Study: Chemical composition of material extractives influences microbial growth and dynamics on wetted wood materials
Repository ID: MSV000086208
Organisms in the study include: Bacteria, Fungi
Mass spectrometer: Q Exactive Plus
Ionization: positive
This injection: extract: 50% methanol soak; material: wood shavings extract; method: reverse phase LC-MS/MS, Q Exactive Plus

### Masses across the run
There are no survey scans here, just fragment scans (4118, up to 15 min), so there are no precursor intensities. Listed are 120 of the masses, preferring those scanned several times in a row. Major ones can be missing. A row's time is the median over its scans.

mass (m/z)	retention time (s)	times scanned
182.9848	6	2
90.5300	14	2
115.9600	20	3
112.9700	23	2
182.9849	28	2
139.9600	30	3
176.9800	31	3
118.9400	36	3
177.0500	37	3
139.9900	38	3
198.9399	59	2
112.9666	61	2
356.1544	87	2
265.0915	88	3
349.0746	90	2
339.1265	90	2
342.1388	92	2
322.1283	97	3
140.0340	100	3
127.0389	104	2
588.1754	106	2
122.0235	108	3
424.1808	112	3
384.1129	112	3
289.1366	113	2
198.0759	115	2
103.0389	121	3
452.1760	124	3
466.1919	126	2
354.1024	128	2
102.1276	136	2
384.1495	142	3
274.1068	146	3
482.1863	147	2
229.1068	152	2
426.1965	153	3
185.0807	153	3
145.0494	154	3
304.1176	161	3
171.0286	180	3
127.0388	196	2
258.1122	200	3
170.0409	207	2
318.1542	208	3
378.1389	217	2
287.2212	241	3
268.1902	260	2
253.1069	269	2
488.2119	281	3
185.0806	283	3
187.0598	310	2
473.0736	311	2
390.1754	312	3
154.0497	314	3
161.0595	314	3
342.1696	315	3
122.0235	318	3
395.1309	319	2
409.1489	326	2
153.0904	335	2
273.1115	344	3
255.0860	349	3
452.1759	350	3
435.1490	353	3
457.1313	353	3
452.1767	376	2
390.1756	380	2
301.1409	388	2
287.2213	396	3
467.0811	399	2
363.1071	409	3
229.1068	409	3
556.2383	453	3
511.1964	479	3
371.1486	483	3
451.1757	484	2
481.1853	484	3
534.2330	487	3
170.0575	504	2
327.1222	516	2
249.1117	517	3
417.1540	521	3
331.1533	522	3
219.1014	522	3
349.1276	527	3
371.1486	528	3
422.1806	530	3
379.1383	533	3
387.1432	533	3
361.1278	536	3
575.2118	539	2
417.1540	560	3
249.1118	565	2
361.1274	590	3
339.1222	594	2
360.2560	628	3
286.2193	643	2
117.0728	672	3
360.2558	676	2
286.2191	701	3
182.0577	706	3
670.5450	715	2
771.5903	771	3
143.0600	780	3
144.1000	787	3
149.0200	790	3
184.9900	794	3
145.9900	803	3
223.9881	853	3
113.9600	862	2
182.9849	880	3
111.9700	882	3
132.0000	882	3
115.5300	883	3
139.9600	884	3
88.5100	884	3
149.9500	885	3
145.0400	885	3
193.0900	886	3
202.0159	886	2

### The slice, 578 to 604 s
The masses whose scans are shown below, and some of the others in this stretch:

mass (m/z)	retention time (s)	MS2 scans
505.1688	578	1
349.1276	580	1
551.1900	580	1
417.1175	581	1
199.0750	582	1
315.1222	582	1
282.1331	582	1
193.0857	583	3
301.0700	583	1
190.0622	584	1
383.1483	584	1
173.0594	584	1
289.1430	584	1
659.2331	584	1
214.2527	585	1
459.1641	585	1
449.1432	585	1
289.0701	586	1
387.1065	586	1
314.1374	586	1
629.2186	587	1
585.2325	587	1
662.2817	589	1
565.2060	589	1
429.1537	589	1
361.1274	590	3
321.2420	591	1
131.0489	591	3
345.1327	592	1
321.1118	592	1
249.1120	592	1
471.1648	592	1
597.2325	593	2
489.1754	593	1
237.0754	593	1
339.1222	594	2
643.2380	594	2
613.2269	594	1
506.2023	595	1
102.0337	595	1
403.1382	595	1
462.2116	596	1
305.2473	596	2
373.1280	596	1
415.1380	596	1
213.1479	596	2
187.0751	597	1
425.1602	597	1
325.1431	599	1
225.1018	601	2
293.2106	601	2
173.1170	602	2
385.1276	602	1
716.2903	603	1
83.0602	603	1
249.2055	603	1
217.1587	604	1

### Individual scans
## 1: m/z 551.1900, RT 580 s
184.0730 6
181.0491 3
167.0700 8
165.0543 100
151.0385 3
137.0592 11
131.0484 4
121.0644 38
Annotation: Tentative composition C30H31O10+.
Assigned peaks:
121.0644: C8H9O+
131.0484: C9H7O+
137.0592: C8H9O2+
165.0543: C9H9O3+
167.0700: C9H11O3+

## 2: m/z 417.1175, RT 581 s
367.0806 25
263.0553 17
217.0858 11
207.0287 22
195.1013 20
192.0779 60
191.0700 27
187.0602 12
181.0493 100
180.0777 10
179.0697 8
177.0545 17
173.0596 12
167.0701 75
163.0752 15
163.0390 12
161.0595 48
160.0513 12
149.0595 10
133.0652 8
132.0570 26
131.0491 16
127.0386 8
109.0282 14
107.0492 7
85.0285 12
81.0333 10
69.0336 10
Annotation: [M+H]+ of C21H20O9; a weak lead is Cleomiscosin C, COc1cc(C2Oc3c(OC)cc4ccc(=O)oc4c3OC2CO)cc(OC)c1O or something close to it.
Assigned peaks:
69.0336: C4H5O+
81.0333: C5H5O+
85.0285: C4H5O2+
107.0492: C7H7O+
109.0282: C6H5O2+
127.0386: C6H7O3+
131.0491: C9H7O+
132.0570: C9H8O+•
133.0652: C9H9O+
149.0595: C9H9O2+
160.0513: C10H8O2+•
161.0595: C10H9O2+
163.0390: C9H7O3+
163.0752: C10H11O2+
167.0701: C9H11O3+
173.0596: C11H9O2+
177.0545: C10H9O3+
179.0697: C10H11O3+
181.0493: C9H9O4+
187.0602: C8H11O5+
191.0700: C11H11O3+
192.0779: C11H12O3+•
195.1013: C11H15O3+
207.0287: C10H7O5+
217.0858: C13H13O3+
263.0553: C13H11O6+
367.0806: C20H15O7+
Ranked candidates for C21H20O9 [M+H]+:
Cleomiscosin C, COc1cc(C2Oc3c(OC)cc4ccc(=O)oc4c3OC2CO)cc(OC)c1O 0.15
Aleuritin, COc1cc(C2Oc3c(OC)cc4oc(=O)ccc4c3OC2CO)cc(OC)c1O 0.04
Clemiscosin D, COc1cc(C2Oc3c(c(OC)cc4ccc(=O)oc34)OC2CO)cc(OC)c1O 0.04
other 0.77

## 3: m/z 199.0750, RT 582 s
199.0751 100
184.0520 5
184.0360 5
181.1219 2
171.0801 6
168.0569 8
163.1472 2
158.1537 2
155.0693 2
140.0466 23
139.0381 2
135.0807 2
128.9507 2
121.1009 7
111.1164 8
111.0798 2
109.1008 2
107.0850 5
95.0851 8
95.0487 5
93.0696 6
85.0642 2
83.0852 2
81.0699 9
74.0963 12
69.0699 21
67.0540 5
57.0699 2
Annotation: Tentative composition C13H11O2+.

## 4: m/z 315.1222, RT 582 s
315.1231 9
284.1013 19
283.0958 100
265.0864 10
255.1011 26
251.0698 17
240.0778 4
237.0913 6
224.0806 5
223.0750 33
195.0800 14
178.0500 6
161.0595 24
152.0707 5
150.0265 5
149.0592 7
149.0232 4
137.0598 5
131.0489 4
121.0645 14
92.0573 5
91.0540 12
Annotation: Likely formula C18H18O5 ([M+H]+, ion C18H19O5+).
Assigned peaks:
91.0540: C7H7+
121.0645: C8H9O+
131.0489: C9H7O+
137.0598: C8H9O2+
149.0592: C9H9O2+
161.0595: C10H9O2+
195.0800: C14H11O+
223.0750: C15H11O2+ loss of C3H8O3
237.0913: C16H13O2+ loss of C2H6O3
251.0698: C16H11O3+
255.1011: C16H15O3+ loss of C2H4O2
265.0864: C17H13O3+
283.0958: C17H15O4+ loss of CH4O
315.1231: precursor

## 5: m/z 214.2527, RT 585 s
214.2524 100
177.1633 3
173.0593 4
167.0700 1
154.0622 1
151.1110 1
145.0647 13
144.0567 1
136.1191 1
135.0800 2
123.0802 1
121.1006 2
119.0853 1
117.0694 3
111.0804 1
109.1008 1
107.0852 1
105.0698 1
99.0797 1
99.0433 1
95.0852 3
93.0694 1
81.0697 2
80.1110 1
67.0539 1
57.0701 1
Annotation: Ion formula C14H32N+; adduct and structure open. A better scan would help confirm this.

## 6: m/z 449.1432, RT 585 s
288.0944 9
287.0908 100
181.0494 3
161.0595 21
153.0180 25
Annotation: [M+H]+ of C22H24O10; probably Isosakuranin, COc1ccc(C2CC(=O)c3c(O)cc(OC4OC(CO)C(O)C(O)C4O)cc3O2)cc1 or a near isomer.
Assigned peaks:
153.0180: C7H5O4+
161.0595: C10H9O2+
287.0908: C16H15O5+
Ranked candidates for C22H24O10 [M+H]+:
Isosakuranin, COc1ccc(C2CC(=O)c3c(O)cc(OC4OC(CO)C(O)C(O)C4O)cc3O2)cc1 0.10
other 0.90

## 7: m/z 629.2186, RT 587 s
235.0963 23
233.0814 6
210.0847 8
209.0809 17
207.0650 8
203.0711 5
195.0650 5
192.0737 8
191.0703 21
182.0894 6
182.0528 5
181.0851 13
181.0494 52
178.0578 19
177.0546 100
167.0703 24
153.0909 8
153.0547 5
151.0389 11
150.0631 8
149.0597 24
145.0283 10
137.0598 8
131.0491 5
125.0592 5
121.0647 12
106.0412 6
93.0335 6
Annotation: Tentative composition C32H37O13+.
Assigned peaks:
93.0335: C6H5O+
121.0647: C8H9O+
125.0592: C7H9O2+
131.0491: C9H7O+
137.0598: C8H9O2+
145.0283: C9H5O2+
149.0597: C9H9O2+
151.0389: C8H7O3+
153.0547: C8H9O3+
153.0909: C9H13O2+
167.0703: C9H11O3+
177.0546: C10H9O3+
181.0494: C9H9O4+
181.0851: C10H13O3+
191.0703: C11H11O3+
195.0650: C10H11O4+
207.0650: C11H11O4+
209.0809: C11H13O4+
233.0814: C13H13O4+
235.0963: C13H15O4+

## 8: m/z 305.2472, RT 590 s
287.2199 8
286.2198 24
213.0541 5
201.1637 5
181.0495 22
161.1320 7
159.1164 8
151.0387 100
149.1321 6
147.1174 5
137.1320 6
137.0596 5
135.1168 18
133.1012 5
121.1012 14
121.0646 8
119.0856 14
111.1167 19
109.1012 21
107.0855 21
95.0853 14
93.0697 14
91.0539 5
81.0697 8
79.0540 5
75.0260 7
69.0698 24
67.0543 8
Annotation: Likely formula C20H32O2 ([M+H]+, ion C20H33O2+).
Assigned peaks:
67.0543: C5H7+
69.0698: C5H9+
79.0540: C6H7+
81.0697: C6H9+
91.0539: C7H7+
93.0697: C7H9+
95.0853: C7H11+
107.0855: C8H11+
109.1012: C8H13+
111.1167: C8H15+
119.0856: C9H11+
121.0646: C8H9O+
121.1012: C9H13+
133.1012: C10H13+
135.1168: C10H15+
137.0596: C8H9O2+
137.1320: C10H17+
147.1174: C11H15+
149.1321: C11H17+
159.1164: C12H15+
161.1320: C12H17+
201.1637: C15H21+

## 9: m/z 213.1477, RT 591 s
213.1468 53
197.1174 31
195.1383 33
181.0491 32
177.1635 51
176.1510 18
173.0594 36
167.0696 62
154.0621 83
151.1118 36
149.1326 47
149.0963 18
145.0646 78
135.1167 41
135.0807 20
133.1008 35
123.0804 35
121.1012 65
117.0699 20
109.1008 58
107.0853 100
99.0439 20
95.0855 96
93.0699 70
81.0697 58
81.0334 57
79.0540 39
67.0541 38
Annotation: Ion formula C12H21O3+; adduct and structure open.
Assigned peaks:
67.0541: C5H7+
79.0540: C6H7+
81.0334: C5H5O+
81.0697: C6H9+
93.0699: C7H9+
95.0855: C7H11+
99.0439: C5H7O2+
107.0853: C8H11+
109.1008: C8H13+
117.0699: C9H9+
121.1012: C9H13+ loss of C3H8O3
123.0804: C8H11O+ loss of C4H10O2
133.1008: C10H13+
135.0807: C9H11O+
135.1167: C10H15+ loss of C2H6O3
149.0963: C10H13O+
149.1326: C11H17+ loss of CH2O2 + H2O
151.1118: C10H15O+ loss of C2H6O2
195.1383: C12H19O2+ loss of H2O
197.1174: C11H17O3+ loss of CH4
213.1468: precursor

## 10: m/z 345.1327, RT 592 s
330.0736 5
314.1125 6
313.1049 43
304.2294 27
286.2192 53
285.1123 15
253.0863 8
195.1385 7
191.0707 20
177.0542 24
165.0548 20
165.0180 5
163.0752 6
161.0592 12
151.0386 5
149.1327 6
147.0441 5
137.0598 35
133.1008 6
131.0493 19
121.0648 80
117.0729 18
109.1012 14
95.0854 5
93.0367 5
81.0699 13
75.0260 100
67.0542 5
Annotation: Likely formula C19H20O6 ([M+H]+, ion C19H21O6+).
Assigned peaks:
67.0542: C5H7+
81.0699: C6H9+
95.0854: C7H11+
109.1012: C8H13+
121.0648: C8H9O+
131.0493: C9H7O+
133.1008: C10H13+
137.0598: C8H9O2+
147.0441: C9H7O2+
149.1327: C11H17+
151.0386: C8H7O3+
161.0592: C10H9O2+
163.0752: C10H11O2+
165.0180: C8H5O4+
165.0548: C9H9O3+
177.0542: C10H9O3+
191.0707: C11H11O3+
253.0863: C16H13O3+ loss of C3H8O3
285.1123: C17H17O4+ loss of C2H4O2

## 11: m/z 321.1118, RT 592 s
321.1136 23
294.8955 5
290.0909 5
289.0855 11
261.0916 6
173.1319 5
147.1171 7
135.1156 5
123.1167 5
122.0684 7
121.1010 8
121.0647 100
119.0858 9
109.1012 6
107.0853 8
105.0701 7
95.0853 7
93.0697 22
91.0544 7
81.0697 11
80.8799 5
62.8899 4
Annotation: Ion formula C20H17O4+; adduct and structure open.
Assigned peaks:
81.0697: C6H9+
91.0544: C7H7+
93.0697: C7H9+
105.0701: C8H9+
107.0853: C8H11+
119.0858: C9H11+
121.0647: C8H9O+
261.0916: C18H13O2+ loss of C2H4O2
289.0855: C19H13O3+ loss of CH4O
321.1136: precursor

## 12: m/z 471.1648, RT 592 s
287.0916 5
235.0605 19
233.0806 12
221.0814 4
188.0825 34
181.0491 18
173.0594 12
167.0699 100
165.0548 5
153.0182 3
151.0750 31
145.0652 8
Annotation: Tentative composition C25H27O9+.
Assigned peaks:
145.0652: C10H9O+
151.0750: C9H11O2+
165.0548: C9H9O3+
167.0699: C9H11O3+
173.0594: C11H9O2+
181.0491: C9H9O4+
188.0825: C12H12O2+•
221.0814: C12H13O4+
233.0806: C13H13O4+
235.0605: C12H11O5+
287.0916: C16H15O5+

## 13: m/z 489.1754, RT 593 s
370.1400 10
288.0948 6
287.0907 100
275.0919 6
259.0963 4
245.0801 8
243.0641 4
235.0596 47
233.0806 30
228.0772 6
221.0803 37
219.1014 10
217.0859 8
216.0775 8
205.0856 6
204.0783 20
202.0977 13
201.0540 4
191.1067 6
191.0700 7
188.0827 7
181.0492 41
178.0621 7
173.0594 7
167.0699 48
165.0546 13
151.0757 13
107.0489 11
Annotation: Ion formula C25H29O10+; adduct and structure open.
Assigned peaks:
107.0489: C7H7O+
151.0757: C9H11O2+
165.0546: C9H9O3+
167.0699: C9H11O3+
173.0594: C11H9O2+
181.0492: C9H9O4+
191.0700: C11H11O3+
191.1067: C12H15O2+
202.0977: C13H14O2+•
204.0783: C12H12O3+•
205.0856: C12H13O3+
217.0859: C13H13O3+
219.1014: C13H15O3+
221.0803: C12H13O4+
233.0806: C13H13O4+
235.0596: C12H11O5+
245.0801: C14H13O4+
275.0919: C15H15O5+
287.0907: C16H15O5+

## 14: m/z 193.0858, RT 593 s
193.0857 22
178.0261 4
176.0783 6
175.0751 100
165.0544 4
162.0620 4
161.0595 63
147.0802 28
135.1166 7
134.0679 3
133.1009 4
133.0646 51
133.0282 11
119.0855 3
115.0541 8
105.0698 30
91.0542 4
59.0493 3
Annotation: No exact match. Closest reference: Vanylglycol, COc1cc(C(O)CO)ccc1O ([M+H-H2O]+ 167.0703), shifted by +26.0157 (+C2H2). Ion formula C11H13O3+. Suggests C2H2 more (two carbons and a double bond). The link is tentative.
Assigned peaks:
91.0542: C7H7+
105.0698: C8H9+ loss of C3H4O3
133.0646: C9H9O+ loss of C2H4O2
147.0802: C10H11O+ loss of CH2O2
161.0595: C10H9O2+ loss of CH4O
175.0751: C11H11O2+ loss of H2O
193.0857: precursor

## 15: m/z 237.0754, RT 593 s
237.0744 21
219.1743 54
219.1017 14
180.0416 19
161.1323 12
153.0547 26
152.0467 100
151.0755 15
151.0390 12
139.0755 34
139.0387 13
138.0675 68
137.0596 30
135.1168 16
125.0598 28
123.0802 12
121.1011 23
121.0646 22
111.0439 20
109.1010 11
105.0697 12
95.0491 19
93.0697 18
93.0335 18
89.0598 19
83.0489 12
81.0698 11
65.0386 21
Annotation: Ion formula C12H13O5+; adduct and structure open.
Assigned peaks:
65.0386: C5H5+
81.0698: C6H9+
83.0489: C5H7O+
89.0598: C4H9O2+
93.0335: C6H5O+
93.0697: C7H9+
95.0491: C6H7O+
105.0697: C8H9+
111.0439: C6H7O2+
121.0646: C8H9O+
121.1011: C9H13+
123.0802: C8H11O+
125.0598: C7H9O2+
137.0596: C8H9O2+
138.0675: C8H10O2+•
139.0387: C7H7O3+ loss of C5H6O2
139.0755: C8H11O2+ loss of C4H2O3
151.0390: C8H7O3+ loss of C4H6O2
151.0755: C9H11O2+ loss of C3H2O3
152.0467: C8H8O3+•
153.0547: C8H9O3+ loss of C4H4O2
180.0416: C9H8O4+•
237.0744: precursor

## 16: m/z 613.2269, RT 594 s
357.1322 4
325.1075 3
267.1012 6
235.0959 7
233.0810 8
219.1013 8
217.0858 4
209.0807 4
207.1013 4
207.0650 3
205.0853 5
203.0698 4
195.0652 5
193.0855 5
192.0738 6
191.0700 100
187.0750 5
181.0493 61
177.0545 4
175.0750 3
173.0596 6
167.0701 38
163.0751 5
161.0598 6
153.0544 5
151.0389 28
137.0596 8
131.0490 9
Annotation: Level 3: related to the [M+H]+ ion of HDPP-syringaresinol, COc1cc(C(=O)C(CO)Oc2c(OC)cc(C3OCC4C(c5cc(OC)c(O)c(OC)c5)OCC34)cc2OC)cc(OC)c1O, with -CH2O (-30.0106 Da). Likely C32H36O12, observed as [M+H]+.
Assigned peaks:
131.0490: C9H7O+
137.0596: C8H9O2+
151.0389: C8H7O3+
153.0544: C8H9O3+
161.0598: C10H9O2+
163.0751: C10H11O2+
167.0701: C9H11O3+
173.0596: C11H9O2+
175.0750: C11H11O2+
177.0545: C10H9O3+
181.0493: C9H9O4+
187.0750: C12H11O2+
191.0700: C11H11O3+
193.0855: C11H13O3+
195.0652: C10H11O4+
203.0698: C12H11O3+
205.0853: C12H13O3+
207.0650: C11H11O4+
209.0807: C11H13O4+
217.0858: C13H13O3+
219.1013: C13H15O3+
233.0810: C13H13O4+
235.0959: C13H15O4+
267.1012: C17H15O3+
325.1075: C19H17O5+
357.1322: C20H21O6+

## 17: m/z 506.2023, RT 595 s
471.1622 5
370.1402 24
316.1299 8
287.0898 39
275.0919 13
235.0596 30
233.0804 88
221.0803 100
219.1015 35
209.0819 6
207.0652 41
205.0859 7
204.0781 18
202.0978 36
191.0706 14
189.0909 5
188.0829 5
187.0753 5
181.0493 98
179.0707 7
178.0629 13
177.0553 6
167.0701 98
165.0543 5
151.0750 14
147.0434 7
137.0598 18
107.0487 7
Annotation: Likely calcium adduct ion: CaC16H39N4O9Cl+.

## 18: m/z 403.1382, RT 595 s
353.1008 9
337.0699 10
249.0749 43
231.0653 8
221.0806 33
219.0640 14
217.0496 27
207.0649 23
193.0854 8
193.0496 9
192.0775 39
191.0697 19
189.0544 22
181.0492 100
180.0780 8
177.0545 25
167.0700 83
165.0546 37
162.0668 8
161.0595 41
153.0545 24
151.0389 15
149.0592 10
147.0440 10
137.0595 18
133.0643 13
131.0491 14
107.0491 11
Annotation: Ion formula C21H23O8+; adduct and structure open.
Assigned peaks:
107.0491: C7H7O+
131.0491: C9H7O+
133.0643: C9H9O+
137.0595: C8H9O2+
147.0440: C9H7O2+
149.0592: C9H9O2+
151.0389: C8H7O3+
153.0545: C8H9O3+
161.0595: C10H9O2+
165.0546: C9H9O3+
167.0700: C9H11O3+
177.0545: C10H9O3+
181.0492: C9H9O4+
189.0544: C11H9O3+
191.0697: C11H11O3+
192.0775: C11H12O3+•
193.0496: C10H9O4+
193.0854: C11H13O3+
207.0649: C11H11O4+
217.0496: C12H9O4+
219.0640: C12H11O4+
221.0806: C12H13O4+
231.0653: C13H11O4+
249.0749: C13H13O5+
337.0699: C19H13O6+
353.1008: C20H17O6+

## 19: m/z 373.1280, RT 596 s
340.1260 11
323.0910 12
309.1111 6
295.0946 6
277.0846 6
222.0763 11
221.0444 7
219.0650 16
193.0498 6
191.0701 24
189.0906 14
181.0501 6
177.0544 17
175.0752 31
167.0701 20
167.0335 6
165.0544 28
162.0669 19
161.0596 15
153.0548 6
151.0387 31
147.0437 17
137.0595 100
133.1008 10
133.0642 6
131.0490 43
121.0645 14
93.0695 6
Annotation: Tentative composition C20H21O7+.
Assigned peaks:
93.0695: C7H9+
121.0645: C8H9O+
131.0490: C9H7O+
133.0642: C9H9O+
133.1008: C10H13+
137.0595: C8H9O2+
147.0437: C9H7O2+
151.0387: C8H7O3+
153.0548: C8H9O3+
161.0596: C10H9O2+
162.0669: C10H10O2+•
165.0544: C9H9O3+
167.0335: C8H7O4+
167.0701: C9H11O3+
175.0752: C11H11O2+
177.0544: C10H9O3+
181.0501: C9H9O4+
189.0906: C12H13O2+
191.0701: C11H11O3+
193.0498: C10H9O4+
219.0650: C12H11O4+
221.0444: C11H9O5+
277.0846: C18H13O3+
309.1111: C19H17O4+ loss of CH2O2 + H2O
323.0910: C19H15O5+

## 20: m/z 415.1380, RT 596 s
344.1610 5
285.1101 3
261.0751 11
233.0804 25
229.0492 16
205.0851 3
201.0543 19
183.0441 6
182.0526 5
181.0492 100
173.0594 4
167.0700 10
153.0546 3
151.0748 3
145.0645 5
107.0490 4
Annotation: Likely formula C22H22O8 ([M+H]+, ion C22H23O8+).
Assigned peaks:
107.0490: C7H7O+
145.0645: C10H9O+
167.0700: C9H11O3+
173.0594: C11H9O2+
181.0492: C9H9O4+
183.0441: C12H7O2+
201.0543: C12H9O3+
229.0492: C13H9O4+
233.0804: C13H13O4+
261.0751: C14H13O5+

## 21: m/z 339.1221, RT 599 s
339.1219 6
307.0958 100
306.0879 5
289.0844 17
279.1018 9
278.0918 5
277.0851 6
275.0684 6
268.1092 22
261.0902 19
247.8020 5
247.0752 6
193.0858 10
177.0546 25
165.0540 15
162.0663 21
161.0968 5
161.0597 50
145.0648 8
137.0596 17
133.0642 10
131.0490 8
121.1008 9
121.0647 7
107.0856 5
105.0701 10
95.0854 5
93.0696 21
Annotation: Ion formula C20H19O5+; adduct and structure open.
Assigned peaks:
93.0696: C7H9+
95.0854: C7H11+
105.0701: C8H9+
107.0856: C8H11+
121.0647: C8H9O+
121.1008: C9H13+
131.0490: C9H7O+
133.0642: C9H9O+
137.0596: C8H9O2+
145.0648: C10H9O+
161.0597: C10H9O2+
161.0968: C11H13O+
162.0663: C10H10O2+•
165.0540: C9H9O3+
177.0546: C10H9O3+
193.0858: C11H13O3+
247.0752: C17H11O2+ loss of C3H8O3
261.0902: C18H13O2+ loss of C2H6O3
268.1092: C17H16O3+•
277.0851: C18H13O3+ loss of C2H6O2
279.1018: C18H15O3+ loss of C2H4O2
289.0844: C19H13O3+
307.0958: C19H15O4+ loss of CH4O
339.1219: precursor

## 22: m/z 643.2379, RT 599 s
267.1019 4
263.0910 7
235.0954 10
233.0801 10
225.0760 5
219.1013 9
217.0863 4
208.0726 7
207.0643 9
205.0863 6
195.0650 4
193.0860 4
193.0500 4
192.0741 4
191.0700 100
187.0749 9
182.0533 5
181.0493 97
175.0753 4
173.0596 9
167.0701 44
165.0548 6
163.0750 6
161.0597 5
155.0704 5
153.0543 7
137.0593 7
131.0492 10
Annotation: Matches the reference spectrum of HDPP-syringaresinol. Formula C33H38O13, ion [M+H]+, structure COc1cc(C(=O)C(CO)Oc2c(OC)cc(C3OCC4C(c5cc(OC)c(O)c(OC)c5)OCC34)cc2OC)cc(OC)c1O.
Assigned peaks:
131.0492: C9H7O+
137.0593: C8H9O2+
153.0543: C8H9O3+ (*c1cc(OC)c(O)c(OC)c1)
155.0704: C8H11O3+ (*c1cc(OC)c(O)c(OC)c1)
161.0597: C10H9O2+
163.0750: C10H11O2+
165.0548: C9H9O3+
167.0701: C9H11O3+
173.0596: C11H9O2+
175.0753: C11H11O2+
181.0493: C9H9O4+ (*C(=O)c1cc(OC)c(O)c(OC)c1)
187.0749: C12H11O2+
191.0700: C11H11O3+
193.0860: C11H13O3+
195.0650: C10H11O4+
205.0863: C12H13O3+
207.0643: C11H11O4+
217.0863: C13H13O3+
219.1013: C13H15O3+
225.0760: C11H13O5+ (*C(CO)C(=O)c1cc(OC)c(O)c(OC)c1)
233.0801: C13H13O4+
235.0954: C13H15O4+
263.0910: C14H15O5+
267.1019: C17H15O3+

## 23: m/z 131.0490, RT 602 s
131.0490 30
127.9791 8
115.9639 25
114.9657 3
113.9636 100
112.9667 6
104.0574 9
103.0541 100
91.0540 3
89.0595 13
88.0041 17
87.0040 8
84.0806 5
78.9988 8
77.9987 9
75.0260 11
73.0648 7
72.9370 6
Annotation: Ion formula C9H7O+; adduct and structure open. A better scan would help confirm this. Much of the strong signal is not assigned to this ion.

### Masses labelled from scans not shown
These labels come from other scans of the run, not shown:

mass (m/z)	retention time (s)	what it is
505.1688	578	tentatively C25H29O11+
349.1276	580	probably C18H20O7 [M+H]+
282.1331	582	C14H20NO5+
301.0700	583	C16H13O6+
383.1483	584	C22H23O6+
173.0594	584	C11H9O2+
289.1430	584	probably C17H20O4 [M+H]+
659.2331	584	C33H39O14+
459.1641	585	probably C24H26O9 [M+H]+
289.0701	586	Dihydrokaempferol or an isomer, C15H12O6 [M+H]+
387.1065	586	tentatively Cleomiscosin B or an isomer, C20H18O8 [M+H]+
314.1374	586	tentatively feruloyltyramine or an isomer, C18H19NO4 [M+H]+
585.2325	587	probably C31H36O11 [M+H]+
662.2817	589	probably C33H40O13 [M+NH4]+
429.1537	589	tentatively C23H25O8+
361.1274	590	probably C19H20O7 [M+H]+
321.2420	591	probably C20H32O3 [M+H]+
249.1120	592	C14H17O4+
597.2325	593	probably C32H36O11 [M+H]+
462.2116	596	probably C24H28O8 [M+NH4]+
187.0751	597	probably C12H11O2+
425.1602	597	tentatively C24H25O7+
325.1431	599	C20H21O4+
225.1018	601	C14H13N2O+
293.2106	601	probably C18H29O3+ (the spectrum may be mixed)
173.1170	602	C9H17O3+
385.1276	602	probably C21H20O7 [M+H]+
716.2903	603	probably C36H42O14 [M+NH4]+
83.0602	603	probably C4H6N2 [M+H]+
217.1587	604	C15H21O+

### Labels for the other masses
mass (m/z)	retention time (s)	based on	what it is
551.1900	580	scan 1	tentatively C30H31O10+
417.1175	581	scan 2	tentatively Cleomiscosin C or an isomer, C21H20O9 [M+H]+
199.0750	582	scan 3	tentatively C13H11O2+
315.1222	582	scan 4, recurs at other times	probably C18H18O5 [M+H]+ (perhaps background, or a peak's tail)
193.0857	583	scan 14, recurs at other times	C11H13O3+ (perhaps background, or a peak's tail)
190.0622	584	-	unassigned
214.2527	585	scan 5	probably C14H32N+
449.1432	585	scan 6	likely Isosakuranin or an isomer, C22H24O10 [M+H]+
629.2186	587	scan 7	tentatively C32H37O13+
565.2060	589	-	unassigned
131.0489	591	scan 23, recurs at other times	probably C9H7O+ (the spectrum may be mixed) (perhaps background, or a peak's tail)
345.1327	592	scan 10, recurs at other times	probably C19H20O6 [M+H]+ (perhaps background, or a peak's tail)
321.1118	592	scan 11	C20H17O4+
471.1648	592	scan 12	tentatively C25H27O9+
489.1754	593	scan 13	C25H29O10+
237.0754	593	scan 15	C12H13O5+
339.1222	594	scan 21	C20H19O5+
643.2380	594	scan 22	putatively HDPP-syringaresinol, C33H38O13 [M+H]+
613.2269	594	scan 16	probably C32H36O12 [M+H]+
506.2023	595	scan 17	probably a calcium adduct ion
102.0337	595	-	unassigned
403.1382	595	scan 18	C21H23O8+
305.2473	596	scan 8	probably C20H32O2 [M+H]+
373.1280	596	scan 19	tentatively C20H21O7+
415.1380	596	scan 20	probably C22H22O8 [M+H]+
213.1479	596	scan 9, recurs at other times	C12H21O3+ (perhaps background, or a peak's tail)
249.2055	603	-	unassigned